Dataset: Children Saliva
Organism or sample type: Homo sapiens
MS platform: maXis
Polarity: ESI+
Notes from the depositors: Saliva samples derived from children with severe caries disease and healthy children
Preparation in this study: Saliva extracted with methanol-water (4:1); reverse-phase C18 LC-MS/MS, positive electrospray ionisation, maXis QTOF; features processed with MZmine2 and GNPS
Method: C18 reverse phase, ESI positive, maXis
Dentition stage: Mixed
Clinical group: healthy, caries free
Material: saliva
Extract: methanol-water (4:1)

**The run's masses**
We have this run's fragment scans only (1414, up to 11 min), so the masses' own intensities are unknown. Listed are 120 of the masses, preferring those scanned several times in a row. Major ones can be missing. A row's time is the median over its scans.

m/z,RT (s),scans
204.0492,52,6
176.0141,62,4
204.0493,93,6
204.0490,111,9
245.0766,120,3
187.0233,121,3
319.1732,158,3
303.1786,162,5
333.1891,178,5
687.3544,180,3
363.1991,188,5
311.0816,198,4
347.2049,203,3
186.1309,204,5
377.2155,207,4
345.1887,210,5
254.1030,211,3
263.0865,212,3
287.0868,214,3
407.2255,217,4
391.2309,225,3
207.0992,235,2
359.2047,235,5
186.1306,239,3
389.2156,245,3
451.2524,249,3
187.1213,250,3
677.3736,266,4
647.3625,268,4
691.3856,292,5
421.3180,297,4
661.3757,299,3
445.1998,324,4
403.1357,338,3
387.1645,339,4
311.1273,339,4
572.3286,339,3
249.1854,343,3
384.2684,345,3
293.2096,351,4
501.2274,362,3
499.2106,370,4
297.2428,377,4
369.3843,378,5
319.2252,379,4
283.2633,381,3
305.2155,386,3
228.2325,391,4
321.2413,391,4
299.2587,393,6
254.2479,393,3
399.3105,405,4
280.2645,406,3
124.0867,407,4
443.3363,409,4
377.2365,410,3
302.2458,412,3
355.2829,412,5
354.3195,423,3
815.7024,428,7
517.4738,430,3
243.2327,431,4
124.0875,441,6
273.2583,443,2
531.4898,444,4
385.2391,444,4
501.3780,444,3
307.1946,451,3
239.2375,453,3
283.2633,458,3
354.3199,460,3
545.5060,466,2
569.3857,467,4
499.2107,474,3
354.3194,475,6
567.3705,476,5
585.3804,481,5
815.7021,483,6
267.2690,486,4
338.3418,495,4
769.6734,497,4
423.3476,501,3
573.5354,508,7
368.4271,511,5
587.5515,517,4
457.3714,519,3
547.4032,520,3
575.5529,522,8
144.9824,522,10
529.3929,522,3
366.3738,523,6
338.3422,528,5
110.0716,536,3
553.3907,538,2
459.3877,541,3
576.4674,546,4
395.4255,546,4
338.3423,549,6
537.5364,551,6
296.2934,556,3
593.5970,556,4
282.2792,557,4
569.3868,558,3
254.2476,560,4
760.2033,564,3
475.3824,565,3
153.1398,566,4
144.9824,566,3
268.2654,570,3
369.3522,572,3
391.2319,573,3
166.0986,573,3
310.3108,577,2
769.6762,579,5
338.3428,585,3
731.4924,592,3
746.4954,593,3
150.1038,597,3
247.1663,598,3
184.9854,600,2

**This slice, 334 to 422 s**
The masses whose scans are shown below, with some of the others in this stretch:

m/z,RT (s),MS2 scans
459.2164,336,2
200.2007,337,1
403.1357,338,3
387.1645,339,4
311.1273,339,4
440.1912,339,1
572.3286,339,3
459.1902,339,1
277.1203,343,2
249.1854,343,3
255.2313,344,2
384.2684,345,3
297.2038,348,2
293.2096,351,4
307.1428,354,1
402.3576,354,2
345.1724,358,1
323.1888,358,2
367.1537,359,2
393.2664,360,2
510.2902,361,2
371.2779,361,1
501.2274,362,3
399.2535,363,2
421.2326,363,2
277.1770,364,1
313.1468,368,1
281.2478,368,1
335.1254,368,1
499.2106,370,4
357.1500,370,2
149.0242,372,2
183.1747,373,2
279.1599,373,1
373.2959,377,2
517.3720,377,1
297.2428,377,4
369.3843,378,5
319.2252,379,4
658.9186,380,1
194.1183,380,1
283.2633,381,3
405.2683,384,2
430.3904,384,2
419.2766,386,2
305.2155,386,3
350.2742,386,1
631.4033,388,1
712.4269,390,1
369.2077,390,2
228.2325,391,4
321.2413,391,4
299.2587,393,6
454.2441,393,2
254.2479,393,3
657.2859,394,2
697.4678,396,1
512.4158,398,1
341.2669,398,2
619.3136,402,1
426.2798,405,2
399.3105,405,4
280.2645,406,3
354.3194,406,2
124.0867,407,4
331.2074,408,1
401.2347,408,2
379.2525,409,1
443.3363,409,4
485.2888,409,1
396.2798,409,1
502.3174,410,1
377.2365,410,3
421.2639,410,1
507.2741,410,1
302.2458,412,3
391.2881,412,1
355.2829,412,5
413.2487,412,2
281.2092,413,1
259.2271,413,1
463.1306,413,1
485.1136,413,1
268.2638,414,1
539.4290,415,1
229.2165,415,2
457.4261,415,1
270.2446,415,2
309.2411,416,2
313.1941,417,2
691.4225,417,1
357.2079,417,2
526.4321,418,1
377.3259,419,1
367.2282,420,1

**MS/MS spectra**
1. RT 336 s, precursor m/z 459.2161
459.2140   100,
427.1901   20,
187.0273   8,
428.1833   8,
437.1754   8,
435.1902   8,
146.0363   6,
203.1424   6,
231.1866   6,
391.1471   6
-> Losses from the precursor: CH4O to 427.1901. No formula scored well. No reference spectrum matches.

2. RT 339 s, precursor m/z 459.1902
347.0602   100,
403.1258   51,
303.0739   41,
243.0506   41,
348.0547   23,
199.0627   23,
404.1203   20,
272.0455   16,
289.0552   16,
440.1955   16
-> Losses from the precursor: C4H8 to 403.1258. No formula scored well. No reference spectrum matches.

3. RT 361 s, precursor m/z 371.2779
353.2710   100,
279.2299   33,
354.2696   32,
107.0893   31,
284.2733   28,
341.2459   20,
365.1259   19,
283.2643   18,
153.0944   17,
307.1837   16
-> Best ion formula, uncertain: C21H39O5+. This scan alone may not settle the call. Some main peaks are unassigned, so the spectrum may be mixed.

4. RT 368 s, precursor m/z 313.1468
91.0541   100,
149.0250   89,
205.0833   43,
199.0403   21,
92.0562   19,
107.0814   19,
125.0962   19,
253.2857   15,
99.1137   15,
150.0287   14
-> Ion C20H17N4+, likely [M+H]+ of C20H16N4; structure open. This scan alone may not settle the call. Confidence 0.72.
Fragment ions:
91.0541: C7H7+
Possible structures for C20H16N4 [M+H]+ (probability):
N-benzyl-2-pyridin-3-ylquinazolin-4-amine, c1ccc(CNc2nc(-c3cccnc3)nc3ccccc23)cc1 (33%)
something else (67%)

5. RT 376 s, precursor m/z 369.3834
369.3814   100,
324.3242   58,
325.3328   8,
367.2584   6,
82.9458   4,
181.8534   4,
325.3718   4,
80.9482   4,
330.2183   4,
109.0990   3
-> Ion C23H49N2O+, likely [M+H]+ of C23H48N2O; structure open. Confidence 0.84.
Fragment ions:
324.3242: C21H42NO+
369.3814: C23H49N2O+ precursor
Possible structures for C23H48N2O [M+H]+ (probability):
Stearamidopropyl dimethylamine, CCCCCCCCCCCCCCCCCC(=O)NCCCN(C)C (31%)
N-[3-(dimethylamino)propyl]-16-methylheptadecanamide, CC(C)CCCCCCCCCCCCCCC(=O)NCCCN(C)C (17%)
N-[1-(dimethylamino)propan-2-yl]octadecanamide, CCCCCCCCCCCCCCCCCC(=O)NC(C)CN(C)C (4%)
something else (48%)

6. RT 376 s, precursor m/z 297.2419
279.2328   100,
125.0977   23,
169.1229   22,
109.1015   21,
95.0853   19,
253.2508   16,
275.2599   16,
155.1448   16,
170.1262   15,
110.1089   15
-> Ion C18H33O3+, likely [M+H]+ of C18H32O3; structure open. Confidence 0.89.
Fragment ions:
95.0853: C7H11+
109.1015: C8H13+
169.1229: C10H17O2+
253.2508: C17H33O+
279.2328: C18H31O2+

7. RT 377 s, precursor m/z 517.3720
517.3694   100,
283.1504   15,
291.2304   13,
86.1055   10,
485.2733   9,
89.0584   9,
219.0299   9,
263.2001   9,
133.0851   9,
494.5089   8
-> Best ion formula, uncertain: C26H54NaO8+.

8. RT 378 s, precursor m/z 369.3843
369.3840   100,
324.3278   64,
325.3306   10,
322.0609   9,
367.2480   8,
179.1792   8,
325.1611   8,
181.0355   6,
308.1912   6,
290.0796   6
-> Ion C23H49N2O+, likely [M+H]+ of C23H48N2O; structure open. Confidence 0.81.
Fragment ions:
179.1792: C13H23+
324.3278: C21H42NO+
369.3840: C23H49N2O+ precursor

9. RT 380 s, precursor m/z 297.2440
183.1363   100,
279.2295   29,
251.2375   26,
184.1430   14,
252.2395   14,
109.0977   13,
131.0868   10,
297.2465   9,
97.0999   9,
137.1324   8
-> Composition C18H33O3+; not identified further. This scan alone may not settle the call.

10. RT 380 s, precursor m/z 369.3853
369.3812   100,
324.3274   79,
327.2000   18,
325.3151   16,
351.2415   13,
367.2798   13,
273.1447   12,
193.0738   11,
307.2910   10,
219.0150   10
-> Best ion formula, uncertain: C23H49N2O+.

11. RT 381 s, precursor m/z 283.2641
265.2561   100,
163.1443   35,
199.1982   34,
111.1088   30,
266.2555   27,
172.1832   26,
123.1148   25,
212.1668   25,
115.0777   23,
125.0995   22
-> Ion C18H35O2+, likely [M+H]+ of C18H34O2; structure open. Some main peaks are unassigned, so the spectrum may be mixed.

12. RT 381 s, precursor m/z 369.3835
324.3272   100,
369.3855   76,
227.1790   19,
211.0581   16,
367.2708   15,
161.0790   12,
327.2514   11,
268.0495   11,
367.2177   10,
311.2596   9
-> Best ion formula, uncertain: C23H49N2O+. Confidence 0.61.
Fragment ions:
324.3272: C21H42NO+
369.3855: C23H49N2O+ precursor

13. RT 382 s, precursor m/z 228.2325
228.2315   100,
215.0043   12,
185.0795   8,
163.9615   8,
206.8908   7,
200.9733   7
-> Composition C14H30NO+; not identified further. This scan alone may not settle the call.

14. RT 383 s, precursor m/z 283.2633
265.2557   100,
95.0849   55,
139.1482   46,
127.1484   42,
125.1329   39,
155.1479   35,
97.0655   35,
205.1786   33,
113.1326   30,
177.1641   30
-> Composition C18H35O2+; not identified further.

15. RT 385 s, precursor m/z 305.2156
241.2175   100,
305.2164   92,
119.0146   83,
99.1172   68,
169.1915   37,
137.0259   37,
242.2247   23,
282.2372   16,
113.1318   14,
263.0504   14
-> Ion C16H33O3S+, likely [M+H]+ of C16H32O3S; structure open. This scan alone may not settle the call. Confidence 0.88.
Fragment ions:
99.1172: C7H15+
113.1318: C8H17+
137.0259: C4H9O3S+
241.2175: C15H29O2+
305.2164: C16H33O3S+ precursor

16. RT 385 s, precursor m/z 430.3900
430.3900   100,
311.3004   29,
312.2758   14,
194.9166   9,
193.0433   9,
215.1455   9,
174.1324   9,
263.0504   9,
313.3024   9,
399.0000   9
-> Best ion formula, uncertain: C25H52NO4+.

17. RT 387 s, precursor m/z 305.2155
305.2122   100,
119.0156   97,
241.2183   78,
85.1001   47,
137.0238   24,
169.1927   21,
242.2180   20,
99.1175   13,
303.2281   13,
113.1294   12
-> Composition C16H33O3S+; not identified further. This scan alone may not settle the call.

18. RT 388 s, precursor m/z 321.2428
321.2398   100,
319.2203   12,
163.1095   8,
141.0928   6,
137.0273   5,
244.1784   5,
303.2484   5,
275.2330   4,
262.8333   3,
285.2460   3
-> Best ion formula, uncertain: C18H34NaO3+. Another ion of the same compound would help confirm this.

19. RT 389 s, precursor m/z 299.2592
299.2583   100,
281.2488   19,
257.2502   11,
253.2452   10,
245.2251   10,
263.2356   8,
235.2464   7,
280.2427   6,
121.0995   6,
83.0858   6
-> Composition C18H35O3+; not identified further.

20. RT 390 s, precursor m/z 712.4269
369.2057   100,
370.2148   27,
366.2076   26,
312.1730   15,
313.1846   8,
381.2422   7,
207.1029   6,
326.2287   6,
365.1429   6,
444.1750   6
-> Best ion formula, uncertain: C37H62NO12+. Confidence 0.54.
Fragment ions:
207.1029: C12H15O3+
312.1730: C23H22N+
313.1846: C13H29O8+
365.1429: C15H25O10+
366.2076: C23H28NO3+
369.2057: C23H29O4+
370.2148: C26H28NO+
381.2422: C25H33O3+

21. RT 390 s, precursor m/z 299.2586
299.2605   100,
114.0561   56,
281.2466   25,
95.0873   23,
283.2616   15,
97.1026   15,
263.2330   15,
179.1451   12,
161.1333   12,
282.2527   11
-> Losses from the precursor: H2O to 281.2466. No formula scored well. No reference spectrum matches.

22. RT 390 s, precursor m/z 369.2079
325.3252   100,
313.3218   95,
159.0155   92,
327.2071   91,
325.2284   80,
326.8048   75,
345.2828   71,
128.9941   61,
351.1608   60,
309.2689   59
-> Best ion formula, uncertain: C18H34NaO4S+. Another ion of the same compound would help confirm this. Some main peaks are unassigned, so the spectrum may be mixed.

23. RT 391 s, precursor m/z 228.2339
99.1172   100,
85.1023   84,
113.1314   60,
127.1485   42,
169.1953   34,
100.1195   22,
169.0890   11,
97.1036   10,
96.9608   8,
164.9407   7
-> Composition C14H30NO+; not identified further. Confidence 1.00.
Fragment ions:
99.1172: C7H15+
113.1314: C8H17+
127.1485: C9H19+
169.1953: C12H25+

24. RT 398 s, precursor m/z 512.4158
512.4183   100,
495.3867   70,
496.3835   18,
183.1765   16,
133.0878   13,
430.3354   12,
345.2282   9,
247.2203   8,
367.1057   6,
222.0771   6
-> Losses from the precursor: NH3 to 495.3867. No formula scored well. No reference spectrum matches.

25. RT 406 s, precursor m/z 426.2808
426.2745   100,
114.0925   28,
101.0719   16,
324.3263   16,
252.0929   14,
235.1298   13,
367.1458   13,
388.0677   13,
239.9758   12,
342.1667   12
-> Low-mass fragments fit 101.0719 C4H9N2O+. No formula scored well. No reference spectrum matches.

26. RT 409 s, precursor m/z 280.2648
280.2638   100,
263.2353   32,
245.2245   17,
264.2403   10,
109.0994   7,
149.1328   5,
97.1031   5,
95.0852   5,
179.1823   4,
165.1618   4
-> Likely the lipid FA 18:2 amide (C18H33NO, [M+H]+). Confidence 0.74.
Fragment ions:
95.0852: C7H11+
149.1328: C11H17+
245.2245: C18H29+
263.2353: C18H31O+
280.2638: C18H34NO+ precursor

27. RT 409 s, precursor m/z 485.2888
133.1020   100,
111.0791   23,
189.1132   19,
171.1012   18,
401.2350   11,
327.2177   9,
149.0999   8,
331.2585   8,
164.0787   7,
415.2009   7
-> [M+H]+ of C29H40O6, probably CCCc1ccc(C2OC(C(O)CO)C3OC(c4ccc(CCC)cc4)OC(CCC)C3O2)cc1. Confidence 0.84.
Fragment ions:
133.1020: C10H13+
171.1012: C9H15O3+
189.1132: C9H17O4+
327.2177: C18H31O5+
Possible structures for C29H40O6 [M+H]+ (probability):
CCCc1ccc(C2OC(C(O)CO)C3OC(c4ccc(CCC)cc4)OC(CCC)C3O2)cc1 (84%)
something else (16%)

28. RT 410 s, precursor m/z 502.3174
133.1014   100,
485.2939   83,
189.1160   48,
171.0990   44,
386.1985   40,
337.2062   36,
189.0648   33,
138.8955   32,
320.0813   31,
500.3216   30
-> Comes out with scan 27, and the two masses fit one molecule, C29H40O6, as [M+H]+ there and [M+NH4]+ here. That would make the ion C29H44NO6+.

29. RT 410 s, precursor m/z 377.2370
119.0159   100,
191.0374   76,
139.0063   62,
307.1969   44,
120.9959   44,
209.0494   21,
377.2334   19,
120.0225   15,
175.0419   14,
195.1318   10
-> Ion C19H37O5S+, likely [M+H]+ of C19H36O5S; structure open. Confidence 0.72.
Fragment ions:
119.0159: C4H7O2S+
120.9959: C3H5O3S+
139.0063: C3H7O4S+
175.0419: C7H11O3S+
191.0374: C7H11O4S+
377.2334: C19H37O5S+ precursor

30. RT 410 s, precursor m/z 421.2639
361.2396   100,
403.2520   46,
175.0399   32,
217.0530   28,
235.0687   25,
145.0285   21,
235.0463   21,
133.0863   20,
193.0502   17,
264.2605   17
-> Losses from the precursor: H2O to 403.2520. Low-mass fragments fit 133.0863 C6H13O3+. Often a marker: 133.0863 (polyethylene glycol unit); isomers are possible. No formula scored well. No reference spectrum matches.

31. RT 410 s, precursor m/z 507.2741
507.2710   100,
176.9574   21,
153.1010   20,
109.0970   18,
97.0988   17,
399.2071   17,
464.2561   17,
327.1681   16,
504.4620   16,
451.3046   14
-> Comes out with scan 27, and together they fit one molecule, C29H40O6, as [M+H]+ there and [M+Na]+ here. The ion is then C29H40NaO6+.

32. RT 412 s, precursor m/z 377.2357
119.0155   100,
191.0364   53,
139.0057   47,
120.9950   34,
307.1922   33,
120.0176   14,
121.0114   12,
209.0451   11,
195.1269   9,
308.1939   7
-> Ion C19H37O5S+, likely [M+H]+ of C19H36O5S; structure open. Confidence 0.74.
Fragment ions:
119.0155: C4H7O2S+
120.9950: C3H5O3S+
121.0114: C7H5S+
139.0057: C3H7O4S+
191.0364: C7H11O4S+
307.1922: C15H31O4S+

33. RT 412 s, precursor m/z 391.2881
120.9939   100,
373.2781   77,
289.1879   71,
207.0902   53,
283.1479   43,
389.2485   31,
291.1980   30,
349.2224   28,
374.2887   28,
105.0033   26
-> Losses from the precursor: H2O to 373.2781. No formula scored well. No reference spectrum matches.

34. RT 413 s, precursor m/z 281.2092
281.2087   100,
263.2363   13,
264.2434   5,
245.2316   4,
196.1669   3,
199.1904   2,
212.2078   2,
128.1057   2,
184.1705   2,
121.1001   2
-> Composition C15H30NaO3+; not identified further. Another ion of the same compound would help confirm this.

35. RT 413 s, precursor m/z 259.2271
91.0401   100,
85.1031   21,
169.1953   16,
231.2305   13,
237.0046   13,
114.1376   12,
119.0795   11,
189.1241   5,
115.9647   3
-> Composition C15H31O3+; not identified further. This scan alone may not settle the call.

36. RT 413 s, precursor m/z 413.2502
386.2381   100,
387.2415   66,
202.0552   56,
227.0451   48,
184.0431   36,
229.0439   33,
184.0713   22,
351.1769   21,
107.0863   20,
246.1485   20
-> Losses from the precursor: HCN to 386.2381. Low-mass fragments fit 107.0863 C8H11+. No formula scored well. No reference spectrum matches.

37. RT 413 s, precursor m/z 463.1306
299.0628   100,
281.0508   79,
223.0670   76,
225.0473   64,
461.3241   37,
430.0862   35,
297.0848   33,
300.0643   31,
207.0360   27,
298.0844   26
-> No formula scored well. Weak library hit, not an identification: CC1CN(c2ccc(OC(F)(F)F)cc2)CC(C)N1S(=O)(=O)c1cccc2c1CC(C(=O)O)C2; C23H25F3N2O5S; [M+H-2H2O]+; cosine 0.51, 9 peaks.

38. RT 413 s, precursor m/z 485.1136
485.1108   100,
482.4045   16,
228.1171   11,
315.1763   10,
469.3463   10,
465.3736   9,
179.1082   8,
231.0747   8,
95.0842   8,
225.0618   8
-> Best ion formula, uncertain: C23H21F3N2NaO3S+. Another ion of the same compound would help confirm this.

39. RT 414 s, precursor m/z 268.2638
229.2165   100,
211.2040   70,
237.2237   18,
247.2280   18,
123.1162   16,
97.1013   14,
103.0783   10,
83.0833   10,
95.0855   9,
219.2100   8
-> Best ion formula, uncertain: C17H34NO+. Some main peaks are unassigned, so the spectrum may be mixed.

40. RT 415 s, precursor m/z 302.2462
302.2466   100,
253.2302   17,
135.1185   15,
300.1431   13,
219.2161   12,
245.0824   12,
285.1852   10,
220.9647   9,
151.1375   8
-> Best ion formula, uncertain: C20H32NO+. This scan alone may not settle the call.

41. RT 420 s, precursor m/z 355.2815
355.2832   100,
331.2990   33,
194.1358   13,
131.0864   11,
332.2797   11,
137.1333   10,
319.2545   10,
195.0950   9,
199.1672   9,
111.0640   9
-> Low-mass fragments fit 137.1333 C10H17+, 131.0864 C10H11+. No formula scored well. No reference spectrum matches.

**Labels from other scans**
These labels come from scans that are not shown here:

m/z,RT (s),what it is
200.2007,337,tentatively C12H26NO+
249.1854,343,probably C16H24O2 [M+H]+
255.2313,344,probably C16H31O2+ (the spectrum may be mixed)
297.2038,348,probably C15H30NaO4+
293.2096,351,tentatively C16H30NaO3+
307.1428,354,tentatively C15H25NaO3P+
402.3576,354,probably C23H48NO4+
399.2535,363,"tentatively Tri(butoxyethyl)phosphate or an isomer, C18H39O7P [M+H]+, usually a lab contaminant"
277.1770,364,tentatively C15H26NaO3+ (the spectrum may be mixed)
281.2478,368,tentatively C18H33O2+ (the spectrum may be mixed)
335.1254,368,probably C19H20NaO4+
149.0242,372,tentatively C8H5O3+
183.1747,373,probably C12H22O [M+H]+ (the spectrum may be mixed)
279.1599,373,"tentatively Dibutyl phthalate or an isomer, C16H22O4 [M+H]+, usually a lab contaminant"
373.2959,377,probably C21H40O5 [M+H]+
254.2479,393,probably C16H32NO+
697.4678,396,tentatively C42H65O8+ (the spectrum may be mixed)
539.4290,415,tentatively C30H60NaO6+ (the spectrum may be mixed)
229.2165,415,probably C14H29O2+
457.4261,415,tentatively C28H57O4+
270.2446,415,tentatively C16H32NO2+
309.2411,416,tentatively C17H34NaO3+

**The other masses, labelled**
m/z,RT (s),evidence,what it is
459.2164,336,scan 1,not assigned
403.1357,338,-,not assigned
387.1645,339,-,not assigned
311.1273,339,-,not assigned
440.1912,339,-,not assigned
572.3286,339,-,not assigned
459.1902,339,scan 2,not assigned
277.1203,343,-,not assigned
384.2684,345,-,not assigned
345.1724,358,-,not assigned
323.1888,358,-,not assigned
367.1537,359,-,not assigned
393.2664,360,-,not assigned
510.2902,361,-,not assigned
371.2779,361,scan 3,tentatively C21H39O5+ (the spectrum may be mixed)
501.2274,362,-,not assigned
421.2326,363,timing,"probably [M+Na]+ of the molecule that gives 399.2535 (tentatively Tri(butoxyethyl)phosphate or an isomer), usually a lab contaminant"
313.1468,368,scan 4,probably C20H16N4 [M+H]+
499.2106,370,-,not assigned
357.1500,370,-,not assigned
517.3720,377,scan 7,tentatively C26H54NaO8+
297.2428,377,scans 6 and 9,probably C18H32O3 [M+H]+
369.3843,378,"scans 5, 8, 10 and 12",probably C23H48N2O [M+H]+
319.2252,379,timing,probably [M+Na]+ of the molecule that gives 297.2428 (C18H32O3)
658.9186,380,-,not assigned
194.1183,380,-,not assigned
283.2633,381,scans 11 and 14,probably C18H34O2 [M+H]+ (the spectrum may be mixed)
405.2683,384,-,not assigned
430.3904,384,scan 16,tentatively C25H52NO4+
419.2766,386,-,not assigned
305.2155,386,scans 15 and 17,probably C16H32O3S [M+H]+
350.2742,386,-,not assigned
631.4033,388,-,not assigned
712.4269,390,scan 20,tentatively C37H62NO12+
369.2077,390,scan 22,tentatively C18H34NaO4S+ (the spectrum may be mixed)
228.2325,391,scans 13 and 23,probably C14H30NO+
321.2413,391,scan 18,tentatively C18H34NaO3+
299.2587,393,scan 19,probably C18H35O3+
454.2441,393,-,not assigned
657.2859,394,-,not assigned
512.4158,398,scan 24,not assigned
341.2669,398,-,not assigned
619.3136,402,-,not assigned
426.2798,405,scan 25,not assigned
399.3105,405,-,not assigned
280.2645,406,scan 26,"likely FA 18:2 amide, C18H33NO [M+H]+"
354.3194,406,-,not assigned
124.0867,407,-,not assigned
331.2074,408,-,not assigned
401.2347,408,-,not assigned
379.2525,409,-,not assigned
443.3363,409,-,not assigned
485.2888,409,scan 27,"likely CCCc1ccc(C2OC(C(O)CO)C3OC(c4ccc(CCC)cc4)OC(CCC)C3O2)cc1, C29H40O6 [M+H]+"
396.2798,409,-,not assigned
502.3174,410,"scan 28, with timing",probably [M+NH4]+ of the molecule that gives 485.2888 (C29H40O6)
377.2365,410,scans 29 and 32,probably C19H36O5S [M+H]+
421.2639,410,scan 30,not assigned
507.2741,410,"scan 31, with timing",probably [M+Na]+ of the molecule that gives 485.2888 (C29H40O6)
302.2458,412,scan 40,tentatively C20H32NO+
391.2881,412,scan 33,not assigned
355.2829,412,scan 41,not assigned
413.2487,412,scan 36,not assigned
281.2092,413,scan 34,probably C15H30NaO3+
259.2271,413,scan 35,probably C15H31O3+
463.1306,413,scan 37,not assigned
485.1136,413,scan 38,tentatively C23H21F3N2NaO3S+
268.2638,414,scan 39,tentatively C17H34NO+ (the spectrum may be mixed)
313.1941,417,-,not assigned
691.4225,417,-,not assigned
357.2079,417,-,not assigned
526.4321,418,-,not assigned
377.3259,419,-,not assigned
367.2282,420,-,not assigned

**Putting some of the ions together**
- At 363 s, 2 masses probably come from one molecule, tentatively Tri(butoxyethyl)phosphate or an isomer (C18H39O7P), usually a lab contaminant: 399.2535 [M+H]+ and 421.2326 [M+Na]+.
- At 377 s, 2 masses probably come from one molecule, C18H32O3: 297.2428 [M+H]+ and 319.2252 [M+Na]+.
- At 409 s, 3 masses probably come from one molecule, likely CCCc1ccc(C2OC(C(O)CO)C3OC(c4ccc(CCC)cc4)OC(CCC)C3O2)cc1 (C29H40O6): 485.2888 [M+H]+, 507.2741 [M+Na]+ and 502.3174 [M+NH4]+.